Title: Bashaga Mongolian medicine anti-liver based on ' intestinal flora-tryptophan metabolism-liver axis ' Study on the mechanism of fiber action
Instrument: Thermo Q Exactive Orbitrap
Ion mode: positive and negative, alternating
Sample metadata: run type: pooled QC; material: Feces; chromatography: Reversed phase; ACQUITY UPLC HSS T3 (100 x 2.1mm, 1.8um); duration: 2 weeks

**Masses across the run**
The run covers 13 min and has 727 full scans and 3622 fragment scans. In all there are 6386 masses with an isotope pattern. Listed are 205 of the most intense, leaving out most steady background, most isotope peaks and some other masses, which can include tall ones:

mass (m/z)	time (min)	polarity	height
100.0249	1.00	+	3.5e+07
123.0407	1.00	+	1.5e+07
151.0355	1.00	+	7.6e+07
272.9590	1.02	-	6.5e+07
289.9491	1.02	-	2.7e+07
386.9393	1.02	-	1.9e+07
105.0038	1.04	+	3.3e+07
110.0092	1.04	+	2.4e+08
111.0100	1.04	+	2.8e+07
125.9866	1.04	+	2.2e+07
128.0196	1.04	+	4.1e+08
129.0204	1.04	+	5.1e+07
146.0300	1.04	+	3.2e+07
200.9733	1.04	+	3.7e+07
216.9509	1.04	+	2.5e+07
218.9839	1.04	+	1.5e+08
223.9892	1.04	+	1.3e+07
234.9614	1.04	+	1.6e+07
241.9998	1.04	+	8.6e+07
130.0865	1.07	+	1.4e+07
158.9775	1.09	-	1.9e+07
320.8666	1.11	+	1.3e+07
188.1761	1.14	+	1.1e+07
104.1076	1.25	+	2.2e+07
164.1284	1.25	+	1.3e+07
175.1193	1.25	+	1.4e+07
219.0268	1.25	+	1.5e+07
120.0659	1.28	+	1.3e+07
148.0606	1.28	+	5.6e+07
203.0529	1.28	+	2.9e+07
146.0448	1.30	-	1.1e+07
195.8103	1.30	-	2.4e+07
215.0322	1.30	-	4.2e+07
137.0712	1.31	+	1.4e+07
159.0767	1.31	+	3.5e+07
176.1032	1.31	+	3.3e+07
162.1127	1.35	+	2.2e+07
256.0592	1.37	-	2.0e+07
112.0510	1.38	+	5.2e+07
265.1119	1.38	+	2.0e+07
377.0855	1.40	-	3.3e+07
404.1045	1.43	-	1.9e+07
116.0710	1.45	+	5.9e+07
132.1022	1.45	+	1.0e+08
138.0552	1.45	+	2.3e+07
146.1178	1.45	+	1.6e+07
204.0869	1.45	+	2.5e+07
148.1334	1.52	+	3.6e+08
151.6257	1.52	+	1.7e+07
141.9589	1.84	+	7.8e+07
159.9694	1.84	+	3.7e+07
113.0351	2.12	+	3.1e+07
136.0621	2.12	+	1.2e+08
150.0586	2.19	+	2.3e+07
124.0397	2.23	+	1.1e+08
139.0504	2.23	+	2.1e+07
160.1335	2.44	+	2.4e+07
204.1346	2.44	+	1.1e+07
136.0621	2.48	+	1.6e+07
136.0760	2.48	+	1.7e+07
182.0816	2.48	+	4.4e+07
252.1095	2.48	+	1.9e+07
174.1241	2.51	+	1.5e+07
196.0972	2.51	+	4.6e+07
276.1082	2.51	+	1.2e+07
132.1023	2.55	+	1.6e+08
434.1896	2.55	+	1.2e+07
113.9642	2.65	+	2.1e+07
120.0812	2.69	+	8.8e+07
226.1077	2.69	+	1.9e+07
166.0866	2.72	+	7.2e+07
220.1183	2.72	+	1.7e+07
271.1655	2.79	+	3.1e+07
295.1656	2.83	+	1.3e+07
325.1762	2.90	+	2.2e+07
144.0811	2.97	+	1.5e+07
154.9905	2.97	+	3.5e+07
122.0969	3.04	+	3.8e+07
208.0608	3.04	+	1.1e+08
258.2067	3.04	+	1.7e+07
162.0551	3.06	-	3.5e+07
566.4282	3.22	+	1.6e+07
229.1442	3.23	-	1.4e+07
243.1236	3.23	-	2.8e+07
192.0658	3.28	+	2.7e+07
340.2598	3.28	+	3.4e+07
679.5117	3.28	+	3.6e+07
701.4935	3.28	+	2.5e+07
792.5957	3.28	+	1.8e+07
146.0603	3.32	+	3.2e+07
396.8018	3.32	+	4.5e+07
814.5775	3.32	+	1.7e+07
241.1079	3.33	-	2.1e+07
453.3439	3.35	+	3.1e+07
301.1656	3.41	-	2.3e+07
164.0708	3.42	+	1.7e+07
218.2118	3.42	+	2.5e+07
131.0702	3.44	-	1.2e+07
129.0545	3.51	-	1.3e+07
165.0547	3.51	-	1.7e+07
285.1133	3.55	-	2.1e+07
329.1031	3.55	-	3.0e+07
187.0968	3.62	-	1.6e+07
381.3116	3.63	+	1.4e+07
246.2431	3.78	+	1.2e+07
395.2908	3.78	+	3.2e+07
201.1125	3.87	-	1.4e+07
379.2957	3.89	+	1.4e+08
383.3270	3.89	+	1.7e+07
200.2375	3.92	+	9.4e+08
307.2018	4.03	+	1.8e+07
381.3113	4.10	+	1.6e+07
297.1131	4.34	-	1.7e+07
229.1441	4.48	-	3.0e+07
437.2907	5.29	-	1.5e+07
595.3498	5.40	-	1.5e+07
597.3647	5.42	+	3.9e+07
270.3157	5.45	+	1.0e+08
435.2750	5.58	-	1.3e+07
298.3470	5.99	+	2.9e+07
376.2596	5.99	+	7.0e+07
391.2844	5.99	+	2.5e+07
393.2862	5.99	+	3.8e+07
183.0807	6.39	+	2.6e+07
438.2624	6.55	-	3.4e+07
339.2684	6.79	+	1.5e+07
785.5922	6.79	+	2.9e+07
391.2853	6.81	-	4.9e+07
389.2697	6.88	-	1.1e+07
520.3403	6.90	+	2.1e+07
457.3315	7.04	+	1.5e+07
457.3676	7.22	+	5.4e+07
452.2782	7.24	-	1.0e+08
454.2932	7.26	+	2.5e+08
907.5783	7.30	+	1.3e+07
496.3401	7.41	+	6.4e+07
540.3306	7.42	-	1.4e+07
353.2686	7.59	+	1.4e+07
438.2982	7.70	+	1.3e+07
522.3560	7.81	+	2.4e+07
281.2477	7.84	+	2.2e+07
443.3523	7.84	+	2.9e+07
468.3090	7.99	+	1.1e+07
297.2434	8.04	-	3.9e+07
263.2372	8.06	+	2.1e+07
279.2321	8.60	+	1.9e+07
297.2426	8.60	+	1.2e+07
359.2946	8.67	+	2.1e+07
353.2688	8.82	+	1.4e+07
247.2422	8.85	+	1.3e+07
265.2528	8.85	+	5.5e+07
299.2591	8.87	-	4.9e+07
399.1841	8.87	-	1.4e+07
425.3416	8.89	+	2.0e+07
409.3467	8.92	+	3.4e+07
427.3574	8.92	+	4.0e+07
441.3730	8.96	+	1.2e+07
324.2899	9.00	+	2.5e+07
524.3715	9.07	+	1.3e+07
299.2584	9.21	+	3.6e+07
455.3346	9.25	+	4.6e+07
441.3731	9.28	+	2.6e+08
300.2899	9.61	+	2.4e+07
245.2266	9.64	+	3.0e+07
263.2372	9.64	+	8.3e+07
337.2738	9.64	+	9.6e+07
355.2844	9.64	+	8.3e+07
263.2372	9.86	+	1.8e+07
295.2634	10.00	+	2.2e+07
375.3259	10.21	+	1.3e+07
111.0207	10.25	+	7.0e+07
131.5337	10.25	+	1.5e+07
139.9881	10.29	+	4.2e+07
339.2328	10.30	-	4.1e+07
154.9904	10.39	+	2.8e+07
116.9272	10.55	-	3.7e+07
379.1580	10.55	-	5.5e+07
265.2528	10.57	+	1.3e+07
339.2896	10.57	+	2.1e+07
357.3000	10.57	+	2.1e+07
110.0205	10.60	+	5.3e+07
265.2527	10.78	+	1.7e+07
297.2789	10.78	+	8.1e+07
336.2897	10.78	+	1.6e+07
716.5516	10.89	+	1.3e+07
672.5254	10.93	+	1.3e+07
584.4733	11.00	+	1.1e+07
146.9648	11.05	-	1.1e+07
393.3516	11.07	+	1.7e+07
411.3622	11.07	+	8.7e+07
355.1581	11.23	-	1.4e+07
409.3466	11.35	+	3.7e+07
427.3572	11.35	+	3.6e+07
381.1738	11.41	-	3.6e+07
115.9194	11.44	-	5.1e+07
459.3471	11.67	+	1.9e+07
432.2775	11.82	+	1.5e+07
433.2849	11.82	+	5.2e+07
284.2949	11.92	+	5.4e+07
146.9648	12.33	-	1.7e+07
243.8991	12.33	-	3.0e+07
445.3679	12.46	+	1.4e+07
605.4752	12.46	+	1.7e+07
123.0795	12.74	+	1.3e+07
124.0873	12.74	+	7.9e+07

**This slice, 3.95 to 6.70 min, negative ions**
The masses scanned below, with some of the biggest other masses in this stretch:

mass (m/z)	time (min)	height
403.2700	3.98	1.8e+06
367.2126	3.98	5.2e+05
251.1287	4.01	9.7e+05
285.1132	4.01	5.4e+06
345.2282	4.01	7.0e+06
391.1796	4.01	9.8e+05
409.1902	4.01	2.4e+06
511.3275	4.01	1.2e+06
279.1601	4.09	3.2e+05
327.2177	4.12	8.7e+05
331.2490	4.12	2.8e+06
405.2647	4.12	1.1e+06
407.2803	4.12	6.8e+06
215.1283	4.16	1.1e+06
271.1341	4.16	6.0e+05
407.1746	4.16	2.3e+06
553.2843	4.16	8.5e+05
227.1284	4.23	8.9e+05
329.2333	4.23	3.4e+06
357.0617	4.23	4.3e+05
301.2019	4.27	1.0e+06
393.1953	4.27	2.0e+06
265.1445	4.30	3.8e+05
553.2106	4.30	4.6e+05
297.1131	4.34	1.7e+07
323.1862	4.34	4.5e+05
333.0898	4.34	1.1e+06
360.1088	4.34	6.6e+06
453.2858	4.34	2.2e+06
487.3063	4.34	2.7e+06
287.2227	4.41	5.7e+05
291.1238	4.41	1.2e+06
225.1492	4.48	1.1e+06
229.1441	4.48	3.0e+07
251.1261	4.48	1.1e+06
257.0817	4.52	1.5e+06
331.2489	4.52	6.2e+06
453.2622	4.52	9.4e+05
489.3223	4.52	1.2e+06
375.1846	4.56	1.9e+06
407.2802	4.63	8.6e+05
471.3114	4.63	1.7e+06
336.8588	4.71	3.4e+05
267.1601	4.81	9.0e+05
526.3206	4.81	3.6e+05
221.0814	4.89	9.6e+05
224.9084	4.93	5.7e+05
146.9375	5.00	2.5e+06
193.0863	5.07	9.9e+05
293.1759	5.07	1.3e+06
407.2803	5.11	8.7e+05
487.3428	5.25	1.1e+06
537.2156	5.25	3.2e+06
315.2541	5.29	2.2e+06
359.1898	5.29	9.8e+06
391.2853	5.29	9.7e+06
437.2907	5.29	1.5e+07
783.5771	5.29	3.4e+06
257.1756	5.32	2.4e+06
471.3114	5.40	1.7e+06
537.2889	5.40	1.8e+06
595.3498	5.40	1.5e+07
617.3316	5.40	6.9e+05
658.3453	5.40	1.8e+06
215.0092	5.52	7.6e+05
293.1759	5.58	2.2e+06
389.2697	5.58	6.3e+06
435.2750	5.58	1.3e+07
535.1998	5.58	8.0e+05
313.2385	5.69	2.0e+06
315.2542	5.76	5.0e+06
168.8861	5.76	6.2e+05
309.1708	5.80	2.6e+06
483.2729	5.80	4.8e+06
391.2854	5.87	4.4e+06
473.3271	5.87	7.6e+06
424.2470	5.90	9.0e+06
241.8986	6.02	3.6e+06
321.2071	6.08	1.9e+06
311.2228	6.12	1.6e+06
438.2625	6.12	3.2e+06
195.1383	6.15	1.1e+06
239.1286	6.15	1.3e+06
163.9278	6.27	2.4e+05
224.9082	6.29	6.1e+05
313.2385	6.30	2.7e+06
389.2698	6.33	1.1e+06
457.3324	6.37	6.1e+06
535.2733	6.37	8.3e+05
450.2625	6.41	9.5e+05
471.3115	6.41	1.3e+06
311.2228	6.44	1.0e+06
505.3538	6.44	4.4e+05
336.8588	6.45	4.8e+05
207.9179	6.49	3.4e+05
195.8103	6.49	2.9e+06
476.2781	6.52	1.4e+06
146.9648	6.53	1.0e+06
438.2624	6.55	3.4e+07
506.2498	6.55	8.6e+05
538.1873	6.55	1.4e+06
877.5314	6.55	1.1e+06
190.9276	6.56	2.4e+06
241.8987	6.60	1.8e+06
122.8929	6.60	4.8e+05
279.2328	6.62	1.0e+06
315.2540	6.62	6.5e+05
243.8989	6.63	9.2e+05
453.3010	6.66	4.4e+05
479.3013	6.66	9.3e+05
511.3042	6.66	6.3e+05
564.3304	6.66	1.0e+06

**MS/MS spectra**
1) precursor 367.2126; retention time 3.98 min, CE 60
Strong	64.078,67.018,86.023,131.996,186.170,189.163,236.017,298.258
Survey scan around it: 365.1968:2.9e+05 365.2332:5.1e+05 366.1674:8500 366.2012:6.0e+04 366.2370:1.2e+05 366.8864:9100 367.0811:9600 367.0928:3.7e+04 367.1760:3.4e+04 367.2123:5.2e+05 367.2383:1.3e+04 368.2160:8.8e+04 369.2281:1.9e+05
Tentative composition C20H31O6-. Some main peaks are unassigned, so the spectrum may be mixed.

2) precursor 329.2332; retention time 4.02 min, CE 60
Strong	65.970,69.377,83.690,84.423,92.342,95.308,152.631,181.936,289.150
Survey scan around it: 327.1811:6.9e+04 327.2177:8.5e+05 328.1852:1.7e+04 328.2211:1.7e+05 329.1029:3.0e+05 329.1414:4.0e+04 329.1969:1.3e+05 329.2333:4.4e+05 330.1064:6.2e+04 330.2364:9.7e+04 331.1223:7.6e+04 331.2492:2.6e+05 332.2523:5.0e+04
Tentative composition C18H33O5-. Some main peaks are unassigned, so the spectrum may be mixed. The spectrum may be mixed.

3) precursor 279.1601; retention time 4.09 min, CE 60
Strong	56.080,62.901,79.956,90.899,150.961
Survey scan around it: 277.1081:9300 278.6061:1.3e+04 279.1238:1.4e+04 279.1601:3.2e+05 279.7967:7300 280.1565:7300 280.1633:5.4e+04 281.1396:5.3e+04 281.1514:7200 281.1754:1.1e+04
Tentative composition C16H23O4-. Some main peaks are unassigned, so the spectrum may be mixed.

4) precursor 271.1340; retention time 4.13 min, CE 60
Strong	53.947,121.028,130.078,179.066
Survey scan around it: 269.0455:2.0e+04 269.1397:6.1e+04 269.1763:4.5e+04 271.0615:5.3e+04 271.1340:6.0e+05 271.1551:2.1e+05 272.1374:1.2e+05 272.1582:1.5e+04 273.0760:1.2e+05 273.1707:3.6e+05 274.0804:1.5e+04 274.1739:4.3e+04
Tentative composition C17H19O3-. A better scan would help confirm this.

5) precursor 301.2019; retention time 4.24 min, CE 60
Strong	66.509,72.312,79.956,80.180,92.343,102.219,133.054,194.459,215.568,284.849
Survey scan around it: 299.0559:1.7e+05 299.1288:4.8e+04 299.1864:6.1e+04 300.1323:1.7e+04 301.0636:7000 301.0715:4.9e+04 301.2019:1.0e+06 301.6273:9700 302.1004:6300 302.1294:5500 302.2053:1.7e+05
Tentative composition C16H29O5-. Some main peaks are unassigned, so the spectrum may be mixed.

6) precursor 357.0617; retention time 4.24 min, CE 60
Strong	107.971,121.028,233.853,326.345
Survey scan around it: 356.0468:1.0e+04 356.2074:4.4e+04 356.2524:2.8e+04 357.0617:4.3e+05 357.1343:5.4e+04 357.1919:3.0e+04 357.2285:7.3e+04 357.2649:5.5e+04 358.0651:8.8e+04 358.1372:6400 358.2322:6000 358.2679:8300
Tentative composition C18H13O8-. Some main peaks are unassigned, so the spectrum may be mixed.

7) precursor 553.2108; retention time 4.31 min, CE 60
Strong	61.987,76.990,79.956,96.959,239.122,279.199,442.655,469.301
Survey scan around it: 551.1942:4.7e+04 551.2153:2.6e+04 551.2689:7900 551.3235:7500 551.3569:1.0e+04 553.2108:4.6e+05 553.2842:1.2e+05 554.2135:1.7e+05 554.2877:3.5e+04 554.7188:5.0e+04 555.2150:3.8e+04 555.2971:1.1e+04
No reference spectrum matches. Ranked ion formulas (unconfirmed): C29H34FN4O2S2- 0.16.

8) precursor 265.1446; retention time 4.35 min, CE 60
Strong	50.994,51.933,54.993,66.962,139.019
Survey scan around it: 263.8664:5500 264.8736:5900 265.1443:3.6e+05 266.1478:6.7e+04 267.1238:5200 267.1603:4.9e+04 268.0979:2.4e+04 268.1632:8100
Tentative composition C15H21O4-. Some main peaks are unassigned, so the spectrum may be mixed.

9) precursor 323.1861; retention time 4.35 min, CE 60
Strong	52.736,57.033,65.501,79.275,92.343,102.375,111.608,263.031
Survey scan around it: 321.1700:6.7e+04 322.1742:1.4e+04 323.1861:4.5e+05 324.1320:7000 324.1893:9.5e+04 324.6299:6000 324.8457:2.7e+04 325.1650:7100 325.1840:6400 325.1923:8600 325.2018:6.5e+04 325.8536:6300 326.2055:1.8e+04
Tentative composition C18H27O5-. A better scan would help confirm this. Some main peaks are unassigned, so the spectrum may be mixed.

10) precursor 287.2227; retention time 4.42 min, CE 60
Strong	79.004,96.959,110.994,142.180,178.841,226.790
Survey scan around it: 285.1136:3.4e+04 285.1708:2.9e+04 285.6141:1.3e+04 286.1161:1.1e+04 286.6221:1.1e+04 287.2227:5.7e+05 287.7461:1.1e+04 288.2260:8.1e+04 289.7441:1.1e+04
Tentative composition C16H31O4-. Some main peaks are unassigned, so the spectrum may be mixed.

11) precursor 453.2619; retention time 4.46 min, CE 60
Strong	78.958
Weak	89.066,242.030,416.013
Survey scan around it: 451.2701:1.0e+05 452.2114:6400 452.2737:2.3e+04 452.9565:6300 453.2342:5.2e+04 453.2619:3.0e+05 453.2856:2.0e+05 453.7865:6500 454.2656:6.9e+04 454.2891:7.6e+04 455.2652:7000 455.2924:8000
Tentative composition C21H42O8P-. A better scan would help confirm this.

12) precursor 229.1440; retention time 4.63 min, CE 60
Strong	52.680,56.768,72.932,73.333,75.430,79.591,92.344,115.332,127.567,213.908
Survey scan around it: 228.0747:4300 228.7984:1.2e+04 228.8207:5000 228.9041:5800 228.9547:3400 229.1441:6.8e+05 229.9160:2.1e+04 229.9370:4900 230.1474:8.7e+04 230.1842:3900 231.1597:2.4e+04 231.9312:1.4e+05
Tentative composition C12H21O4-. A better scan would help confirm this. Some main peaks are unassigned, so the spectrum may be mixed.

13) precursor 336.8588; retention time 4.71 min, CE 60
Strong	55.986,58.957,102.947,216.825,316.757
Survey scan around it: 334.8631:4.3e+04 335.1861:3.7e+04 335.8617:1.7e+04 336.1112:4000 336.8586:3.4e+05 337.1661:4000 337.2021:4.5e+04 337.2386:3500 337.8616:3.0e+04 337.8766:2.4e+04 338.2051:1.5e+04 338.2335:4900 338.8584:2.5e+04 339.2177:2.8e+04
Likely inorganic or metal-containing ion.

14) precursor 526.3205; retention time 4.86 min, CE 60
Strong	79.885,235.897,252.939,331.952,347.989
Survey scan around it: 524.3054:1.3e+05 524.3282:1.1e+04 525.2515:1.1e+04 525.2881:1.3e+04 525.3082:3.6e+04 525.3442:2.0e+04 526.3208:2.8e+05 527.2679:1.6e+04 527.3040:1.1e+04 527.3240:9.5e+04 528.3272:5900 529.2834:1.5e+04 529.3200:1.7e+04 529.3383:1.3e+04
Tentative composition C28H48NO6S-. A better scan would help confirm this. Some main peaks are unassigned, so the spectrum may be mixed.

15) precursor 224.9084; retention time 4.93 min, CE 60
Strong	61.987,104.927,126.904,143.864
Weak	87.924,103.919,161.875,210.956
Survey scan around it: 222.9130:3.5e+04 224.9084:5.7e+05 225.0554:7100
Likely inorganic or metal-containing ion.

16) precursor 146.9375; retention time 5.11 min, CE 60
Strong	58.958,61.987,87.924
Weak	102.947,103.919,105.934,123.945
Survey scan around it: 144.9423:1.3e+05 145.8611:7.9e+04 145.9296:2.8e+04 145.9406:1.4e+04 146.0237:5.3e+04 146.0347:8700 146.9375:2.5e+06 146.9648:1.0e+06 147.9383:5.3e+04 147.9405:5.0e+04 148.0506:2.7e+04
Likely inorganic or metal-containing ion.

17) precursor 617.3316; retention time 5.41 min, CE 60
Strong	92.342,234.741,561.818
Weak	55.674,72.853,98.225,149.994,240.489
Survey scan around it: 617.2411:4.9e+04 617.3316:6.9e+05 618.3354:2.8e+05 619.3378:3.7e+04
Tentative composition C32H48F3O8-. This ion alone may not settle the call. Some main peaks are unassigned, so the spectrum may be mixed.

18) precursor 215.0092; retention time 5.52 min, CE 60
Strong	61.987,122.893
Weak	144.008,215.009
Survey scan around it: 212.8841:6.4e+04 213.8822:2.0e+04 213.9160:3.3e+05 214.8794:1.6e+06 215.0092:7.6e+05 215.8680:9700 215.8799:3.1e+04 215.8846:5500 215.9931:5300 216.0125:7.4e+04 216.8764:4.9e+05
Likely inorganic or metal-containing ion. The spectrum may be mixed.

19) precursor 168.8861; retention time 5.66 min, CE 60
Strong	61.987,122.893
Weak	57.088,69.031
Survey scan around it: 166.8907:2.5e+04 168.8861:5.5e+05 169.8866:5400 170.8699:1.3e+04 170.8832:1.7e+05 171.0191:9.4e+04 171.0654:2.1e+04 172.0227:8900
Likely inorganic or metal-containing ion.

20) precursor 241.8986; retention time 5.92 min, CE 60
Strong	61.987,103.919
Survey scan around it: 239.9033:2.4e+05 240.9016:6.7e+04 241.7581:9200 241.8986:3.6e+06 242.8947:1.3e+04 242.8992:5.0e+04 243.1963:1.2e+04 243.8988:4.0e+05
Likely inorganic or metal-containing ion. A better scan would help confirm this.

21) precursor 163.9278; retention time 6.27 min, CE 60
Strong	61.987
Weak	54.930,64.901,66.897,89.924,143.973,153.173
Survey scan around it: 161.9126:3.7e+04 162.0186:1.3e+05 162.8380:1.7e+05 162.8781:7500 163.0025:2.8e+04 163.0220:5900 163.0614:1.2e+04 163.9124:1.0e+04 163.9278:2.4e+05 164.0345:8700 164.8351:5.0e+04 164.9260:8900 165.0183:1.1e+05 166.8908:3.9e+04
Likely inorganic or metal-containing ion.

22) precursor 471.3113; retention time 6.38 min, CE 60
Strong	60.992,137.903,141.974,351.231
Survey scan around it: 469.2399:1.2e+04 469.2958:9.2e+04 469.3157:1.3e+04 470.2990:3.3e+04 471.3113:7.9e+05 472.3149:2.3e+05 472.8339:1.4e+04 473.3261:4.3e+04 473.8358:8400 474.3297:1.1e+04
Tentative composition C29H43O5-. A better scan would help confirm this. Some main peaks are unassigned, so the spectrum may be mixed.

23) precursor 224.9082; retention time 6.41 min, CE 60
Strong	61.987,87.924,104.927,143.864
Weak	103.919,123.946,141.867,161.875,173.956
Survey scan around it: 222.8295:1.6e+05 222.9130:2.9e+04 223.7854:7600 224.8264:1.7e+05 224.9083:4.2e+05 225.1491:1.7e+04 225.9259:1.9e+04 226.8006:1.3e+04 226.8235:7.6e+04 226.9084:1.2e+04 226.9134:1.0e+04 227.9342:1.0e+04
Likely inorganic or metal-containing ion.

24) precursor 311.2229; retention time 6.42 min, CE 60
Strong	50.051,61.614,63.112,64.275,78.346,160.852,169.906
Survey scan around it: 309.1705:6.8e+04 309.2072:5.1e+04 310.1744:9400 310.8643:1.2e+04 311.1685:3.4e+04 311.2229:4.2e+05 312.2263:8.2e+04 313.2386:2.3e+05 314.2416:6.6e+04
Composition C18H31O4-; not identified further. Some main peaks are unassigned, so the spectrum may be mixed.

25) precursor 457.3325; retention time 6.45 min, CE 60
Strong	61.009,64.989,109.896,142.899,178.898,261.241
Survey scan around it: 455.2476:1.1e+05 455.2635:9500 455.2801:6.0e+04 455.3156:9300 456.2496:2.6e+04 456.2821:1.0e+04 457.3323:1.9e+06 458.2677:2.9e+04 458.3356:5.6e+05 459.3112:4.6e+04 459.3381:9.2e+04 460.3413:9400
Tentative composition C29H45O4-. Some main peaks are unassigned, so the spectrum may be mixed.

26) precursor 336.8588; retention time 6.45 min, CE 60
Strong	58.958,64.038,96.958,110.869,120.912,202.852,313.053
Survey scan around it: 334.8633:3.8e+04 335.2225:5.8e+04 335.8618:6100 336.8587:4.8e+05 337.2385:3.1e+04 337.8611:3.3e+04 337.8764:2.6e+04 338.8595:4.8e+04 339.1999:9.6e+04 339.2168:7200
Likely inorganic or metal-containing ion.

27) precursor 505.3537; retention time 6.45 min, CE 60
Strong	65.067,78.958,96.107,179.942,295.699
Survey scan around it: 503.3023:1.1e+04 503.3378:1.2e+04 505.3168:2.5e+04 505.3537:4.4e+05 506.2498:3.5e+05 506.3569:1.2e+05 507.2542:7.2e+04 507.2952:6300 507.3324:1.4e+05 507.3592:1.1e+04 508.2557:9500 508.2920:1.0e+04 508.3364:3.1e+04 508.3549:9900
Tentative composition C30H49O6-. Some main peaks are unassigned, so the spectrum may be mixed.

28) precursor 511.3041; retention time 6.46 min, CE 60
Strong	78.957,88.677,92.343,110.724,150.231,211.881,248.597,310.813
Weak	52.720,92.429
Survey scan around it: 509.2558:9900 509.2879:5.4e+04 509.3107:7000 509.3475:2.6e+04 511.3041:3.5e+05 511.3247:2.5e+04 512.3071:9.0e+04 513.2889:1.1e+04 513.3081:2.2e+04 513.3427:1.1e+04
Tentative composition C24H48O9P-. Some main peaks are unassigned, so the spectrum may be mixed.

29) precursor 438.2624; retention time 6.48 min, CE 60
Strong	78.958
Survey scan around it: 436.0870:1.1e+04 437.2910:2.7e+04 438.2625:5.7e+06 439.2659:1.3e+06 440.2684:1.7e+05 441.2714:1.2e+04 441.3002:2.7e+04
Tentative composition C20H41NO7P-.

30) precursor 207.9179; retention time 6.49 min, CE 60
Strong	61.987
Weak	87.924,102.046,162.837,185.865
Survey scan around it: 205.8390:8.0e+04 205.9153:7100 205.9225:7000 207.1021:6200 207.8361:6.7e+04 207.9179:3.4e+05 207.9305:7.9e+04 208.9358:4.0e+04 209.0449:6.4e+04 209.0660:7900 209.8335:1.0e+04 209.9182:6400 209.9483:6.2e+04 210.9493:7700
Likely inorganic or metal-containing ion.

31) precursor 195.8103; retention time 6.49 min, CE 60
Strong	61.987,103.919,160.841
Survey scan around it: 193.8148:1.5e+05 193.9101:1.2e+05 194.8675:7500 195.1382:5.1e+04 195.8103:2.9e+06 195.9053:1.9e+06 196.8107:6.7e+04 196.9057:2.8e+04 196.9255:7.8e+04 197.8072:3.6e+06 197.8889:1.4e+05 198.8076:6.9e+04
Likely inorganic or metal-containing ion. A better scan would help confirm this.

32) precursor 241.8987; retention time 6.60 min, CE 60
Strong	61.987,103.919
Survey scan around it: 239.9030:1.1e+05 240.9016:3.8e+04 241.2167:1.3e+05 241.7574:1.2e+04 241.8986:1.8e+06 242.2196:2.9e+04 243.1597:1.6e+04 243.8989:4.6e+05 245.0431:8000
Likely inorganic or metal-containing ion. A better scan would help confirm this.

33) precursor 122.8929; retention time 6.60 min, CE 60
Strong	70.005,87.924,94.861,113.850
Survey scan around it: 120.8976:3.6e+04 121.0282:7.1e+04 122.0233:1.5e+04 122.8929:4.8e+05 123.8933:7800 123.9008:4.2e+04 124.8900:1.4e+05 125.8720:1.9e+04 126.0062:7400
Likely inorganic or metal-containing ion.

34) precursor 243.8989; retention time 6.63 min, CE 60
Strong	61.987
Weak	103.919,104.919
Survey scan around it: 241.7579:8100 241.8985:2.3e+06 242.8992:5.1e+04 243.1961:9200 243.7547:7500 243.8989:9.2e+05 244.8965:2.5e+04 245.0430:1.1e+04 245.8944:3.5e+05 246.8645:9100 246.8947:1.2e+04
Likely inorganic or metal-containing ion. A better scan would help confirm this.

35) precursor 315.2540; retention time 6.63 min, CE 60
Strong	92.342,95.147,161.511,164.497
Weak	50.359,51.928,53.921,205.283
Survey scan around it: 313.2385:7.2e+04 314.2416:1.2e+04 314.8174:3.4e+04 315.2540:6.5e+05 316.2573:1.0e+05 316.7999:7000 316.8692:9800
Composition C18H35O4-; not identified further. A better scan would help confirm this. Some main peaks are unassigned, so the spectrum may be mixed.

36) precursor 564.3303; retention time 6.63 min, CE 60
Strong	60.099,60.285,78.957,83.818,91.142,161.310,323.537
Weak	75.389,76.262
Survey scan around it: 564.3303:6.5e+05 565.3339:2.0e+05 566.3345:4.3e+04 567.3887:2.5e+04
Tentative composition C27H51NO9P-. A better scan would help confirm this. Some main peaks are unassigned, so the spectrum may be mixed.

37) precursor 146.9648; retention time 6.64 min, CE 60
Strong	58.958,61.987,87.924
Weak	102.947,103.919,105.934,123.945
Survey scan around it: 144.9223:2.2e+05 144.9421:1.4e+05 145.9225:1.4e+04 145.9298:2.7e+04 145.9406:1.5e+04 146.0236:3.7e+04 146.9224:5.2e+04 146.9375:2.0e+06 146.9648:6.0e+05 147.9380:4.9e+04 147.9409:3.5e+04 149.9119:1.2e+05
Likely inorganic or metal-containing ion. The spectrum may be mixed.

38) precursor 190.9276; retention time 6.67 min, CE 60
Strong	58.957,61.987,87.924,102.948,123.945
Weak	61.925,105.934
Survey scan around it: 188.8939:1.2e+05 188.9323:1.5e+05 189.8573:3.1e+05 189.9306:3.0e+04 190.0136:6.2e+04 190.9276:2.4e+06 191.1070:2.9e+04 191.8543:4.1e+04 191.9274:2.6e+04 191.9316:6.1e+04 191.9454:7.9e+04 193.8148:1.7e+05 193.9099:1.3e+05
Likely inorganic or metal-containing ion.

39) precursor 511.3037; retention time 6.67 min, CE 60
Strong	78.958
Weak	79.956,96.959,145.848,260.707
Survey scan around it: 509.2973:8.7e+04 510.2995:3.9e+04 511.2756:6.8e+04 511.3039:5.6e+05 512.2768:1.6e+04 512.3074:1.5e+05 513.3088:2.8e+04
Tentative composition C24H48O9P-. A better scan would help confirm this.

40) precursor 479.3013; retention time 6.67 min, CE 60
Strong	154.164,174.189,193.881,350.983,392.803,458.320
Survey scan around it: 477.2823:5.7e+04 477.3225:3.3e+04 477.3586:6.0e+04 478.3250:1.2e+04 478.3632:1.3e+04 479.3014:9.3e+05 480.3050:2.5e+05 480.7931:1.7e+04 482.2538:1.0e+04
Tentative composition C27H43O7-. A better scan would help confirm this. Some main peaks are unassigned, so the spectrum may be mixed.

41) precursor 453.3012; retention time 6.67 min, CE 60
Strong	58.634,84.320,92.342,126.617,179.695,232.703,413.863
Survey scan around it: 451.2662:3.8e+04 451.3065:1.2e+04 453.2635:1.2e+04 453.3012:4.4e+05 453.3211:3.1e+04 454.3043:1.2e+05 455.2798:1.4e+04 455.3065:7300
Tentative composition C29H41O4-. This ion alone may not settle the call. Some main peaks are unassigned, so the spectrum may be mixed.

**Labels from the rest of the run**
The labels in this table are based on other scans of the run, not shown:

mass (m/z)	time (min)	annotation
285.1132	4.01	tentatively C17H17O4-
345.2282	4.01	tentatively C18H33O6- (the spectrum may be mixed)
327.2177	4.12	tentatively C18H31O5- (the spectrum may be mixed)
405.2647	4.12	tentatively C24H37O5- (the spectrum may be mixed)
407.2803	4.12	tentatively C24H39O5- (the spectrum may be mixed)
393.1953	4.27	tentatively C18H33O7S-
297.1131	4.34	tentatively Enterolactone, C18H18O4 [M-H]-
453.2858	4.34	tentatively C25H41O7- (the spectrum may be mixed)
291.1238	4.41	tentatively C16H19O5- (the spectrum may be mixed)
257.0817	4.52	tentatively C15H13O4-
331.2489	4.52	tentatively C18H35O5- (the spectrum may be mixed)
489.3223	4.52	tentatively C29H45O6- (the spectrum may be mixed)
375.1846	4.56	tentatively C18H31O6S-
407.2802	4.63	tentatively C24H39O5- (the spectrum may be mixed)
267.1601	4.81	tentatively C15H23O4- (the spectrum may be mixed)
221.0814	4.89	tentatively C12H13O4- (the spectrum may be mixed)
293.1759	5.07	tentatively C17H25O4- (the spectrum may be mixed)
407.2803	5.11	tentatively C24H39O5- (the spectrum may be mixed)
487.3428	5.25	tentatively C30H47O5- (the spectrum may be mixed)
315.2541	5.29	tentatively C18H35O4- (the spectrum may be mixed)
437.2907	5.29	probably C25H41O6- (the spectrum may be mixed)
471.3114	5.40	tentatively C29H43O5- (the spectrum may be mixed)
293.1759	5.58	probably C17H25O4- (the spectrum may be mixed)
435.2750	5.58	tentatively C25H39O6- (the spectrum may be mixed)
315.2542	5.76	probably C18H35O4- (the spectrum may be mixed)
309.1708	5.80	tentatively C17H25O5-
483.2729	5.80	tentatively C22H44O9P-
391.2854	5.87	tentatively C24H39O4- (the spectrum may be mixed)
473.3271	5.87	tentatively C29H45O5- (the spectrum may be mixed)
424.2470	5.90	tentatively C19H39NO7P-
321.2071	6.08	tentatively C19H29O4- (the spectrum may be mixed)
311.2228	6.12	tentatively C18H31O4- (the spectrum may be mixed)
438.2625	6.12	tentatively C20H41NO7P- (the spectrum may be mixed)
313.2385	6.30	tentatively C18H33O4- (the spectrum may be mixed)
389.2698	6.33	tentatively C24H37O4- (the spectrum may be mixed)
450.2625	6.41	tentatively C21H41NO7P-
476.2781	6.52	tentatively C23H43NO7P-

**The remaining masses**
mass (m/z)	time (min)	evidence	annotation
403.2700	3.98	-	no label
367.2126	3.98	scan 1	tentatively C20H31O6- (the spectrum may be mixed)
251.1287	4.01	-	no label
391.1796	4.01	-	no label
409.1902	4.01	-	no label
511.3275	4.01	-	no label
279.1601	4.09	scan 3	tentatively C16H23O4- (the spectrum may be mixed)
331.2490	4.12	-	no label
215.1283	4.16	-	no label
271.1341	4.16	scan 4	tentatively C17H19O3-
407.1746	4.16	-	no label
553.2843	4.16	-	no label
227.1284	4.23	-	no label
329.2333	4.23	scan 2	tentatively C18H33O5- (the spectrum may be mixed)
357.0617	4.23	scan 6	tentatively C18H13O8- (the spectrum may be mixed)
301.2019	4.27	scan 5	tentatively C16H29O5- (the spectrum may be mixed)
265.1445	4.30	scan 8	tentatively C15H21O4- (the spectrum may be mixed)
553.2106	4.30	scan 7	no label
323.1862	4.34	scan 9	tentatively C18H27O5- (the spectrum may be mixed)
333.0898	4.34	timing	probably [M+Cl]- of the molecule that gives 297.1131 (tentatively Enterolactone)
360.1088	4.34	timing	probably [M+NO3]- of the molecule that gives 297.1131 (tentatively Enterolactone)
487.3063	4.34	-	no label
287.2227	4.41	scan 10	tentatively C16H31O4- (the spectrum may be mixed)
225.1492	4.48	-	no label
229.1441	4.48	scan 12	tentatively C12H21O4- (the spectrum may be mixed)
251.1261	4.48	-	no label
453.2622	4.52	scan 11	tentatively C21H42O8P-
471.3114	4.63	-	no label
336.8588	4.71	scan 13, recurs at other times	probably an inorganic or metal-containing ion (perhaps background, or a peak's tail)
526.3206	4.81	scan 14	tentatively C28H48NO6S- (the spectrum may be mixed)
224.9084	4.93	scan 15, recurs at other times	probably an inorganic or metal-containing ion (perhaps background, or a peak's tail)
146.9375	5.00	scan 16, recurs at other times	probably an inorganic or metal-containing ion (perhaps background, or a peak's tail)
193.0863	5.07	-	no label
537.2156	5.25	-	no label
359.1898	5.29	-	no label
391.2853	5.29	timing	probably [M-H]- of the molecule that gives 437.2907 (C24H40O4)
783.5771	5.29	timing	probably [2M-H]- of the molecule that gives 437.2907 (C24H40O4)
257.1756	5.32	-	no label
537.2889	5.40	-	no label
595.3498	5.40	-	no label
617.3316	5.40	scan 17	tentatively C32H48F3O8- (the spectrum may be mixed)
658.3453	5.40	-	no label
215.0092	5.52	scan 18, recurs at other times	probably an inorganic or metal-containing ion (perhaps background, or a peak's tail)
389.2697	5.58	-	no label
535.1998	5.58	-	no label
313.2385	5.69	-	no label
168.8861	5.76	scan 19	probably an inorganic or metal-containing ion
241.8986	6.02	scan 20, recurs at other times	probably an inorganic or metal-containing ion (perhaps background, or a peak's tail)
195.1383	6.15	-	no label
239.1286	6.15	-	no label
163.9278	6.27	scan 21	probably an inorganic or metal-containing ion
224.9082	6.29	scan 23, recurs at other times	probably an inorganic or metal-containing ion (perhaps background, or a peak's tail)
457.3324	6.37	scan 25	tentatively C29H45O4- (the spectrum may be mixed)
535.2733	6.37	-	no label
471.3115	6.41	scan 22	tentatively C29H43O5- (the spectrum may be mixed)
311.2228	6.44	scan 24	probably C18H31O4- (the spectrum may be mixed)
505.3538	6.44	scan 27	tentatively C30H49O6- (the spectrum may be mixed)
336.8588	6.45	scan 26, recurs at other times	probably an inorganic or metal-containing ion (perhaps background, or a peak's tail)
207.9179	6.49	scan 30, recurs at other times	probably an inorganic or metal-containing ion (perhaps background, or a peak's tail)
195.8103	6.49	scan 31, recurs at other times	probably an inorganic or metal-containing ion (perhaps background, or a peak's tail)
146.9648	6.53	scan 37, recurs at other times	probably an inorganic or metal-containing ion (perhaps background, or a peak's tail)
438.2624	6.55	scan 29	tentatively C20H41NO7P-, which with 506.2498 and 877.5314 fits [M-H]- of C20H42NO7P
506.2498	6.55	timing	probably [M-H+HCOONa]- of the molecule that gives 438.2624 (tentatively C20H42NO7P)
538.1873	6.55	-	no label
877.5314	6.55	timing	probably [2M-H]- of the molecule that gives 438.2624 (tentatively C20H42NO7P)
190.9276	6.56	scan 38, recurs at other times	probably an inorganic or metal-containing ion (perhaps background, or a peak's tail)
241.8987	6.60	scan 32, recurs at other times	probably an inorganic or metal-containing ion (perhaps background, or a peak's tail)
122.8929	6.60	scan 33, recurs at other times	probably an inorganic or metal-containing ion (perhaps background, or a peak's tail)
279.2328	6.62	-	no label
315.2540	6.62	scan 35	probably C18H35O4- (the spectrum may be mixed)
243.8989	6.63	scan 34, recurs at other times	probably an inorganic or metal-containing ion (perhaps background, or a peak's tail)
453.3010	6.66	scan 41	tentatively C29H41O4- (the spectrum may be mixed)
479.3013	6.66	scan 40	tentatively C27H43O7- (the spectrum may be mixed)
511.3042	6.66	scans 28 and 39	tentatively C24H48O9P- (the spectrum may be mixed)
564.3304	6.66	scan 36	tentatively C27H51NO9P- (the spectrum may be mixed)

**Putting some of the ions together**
- At 4.34 min, 3 masses probably come from one molecule, tentatively Enterolactone (C18H18O4): 297.1131 [M-H]-, 333.0898 [M+Cl]- and 360.1088 [M+NO3]-.
- At 5.29 min, 3 masses probably come from one molecule, C24H40O4: 437.2907 [M+HCOO]-, 391.2853 [M-H]- and 783.5771 [2M-H]-.
- At 6.55 min, 3 masses probably come from one molecule, C20H42NO7P: 438.2624 [M-H]-, 506.2498 [M-H+HCOONa]- and 877.5314 [2M-H]-.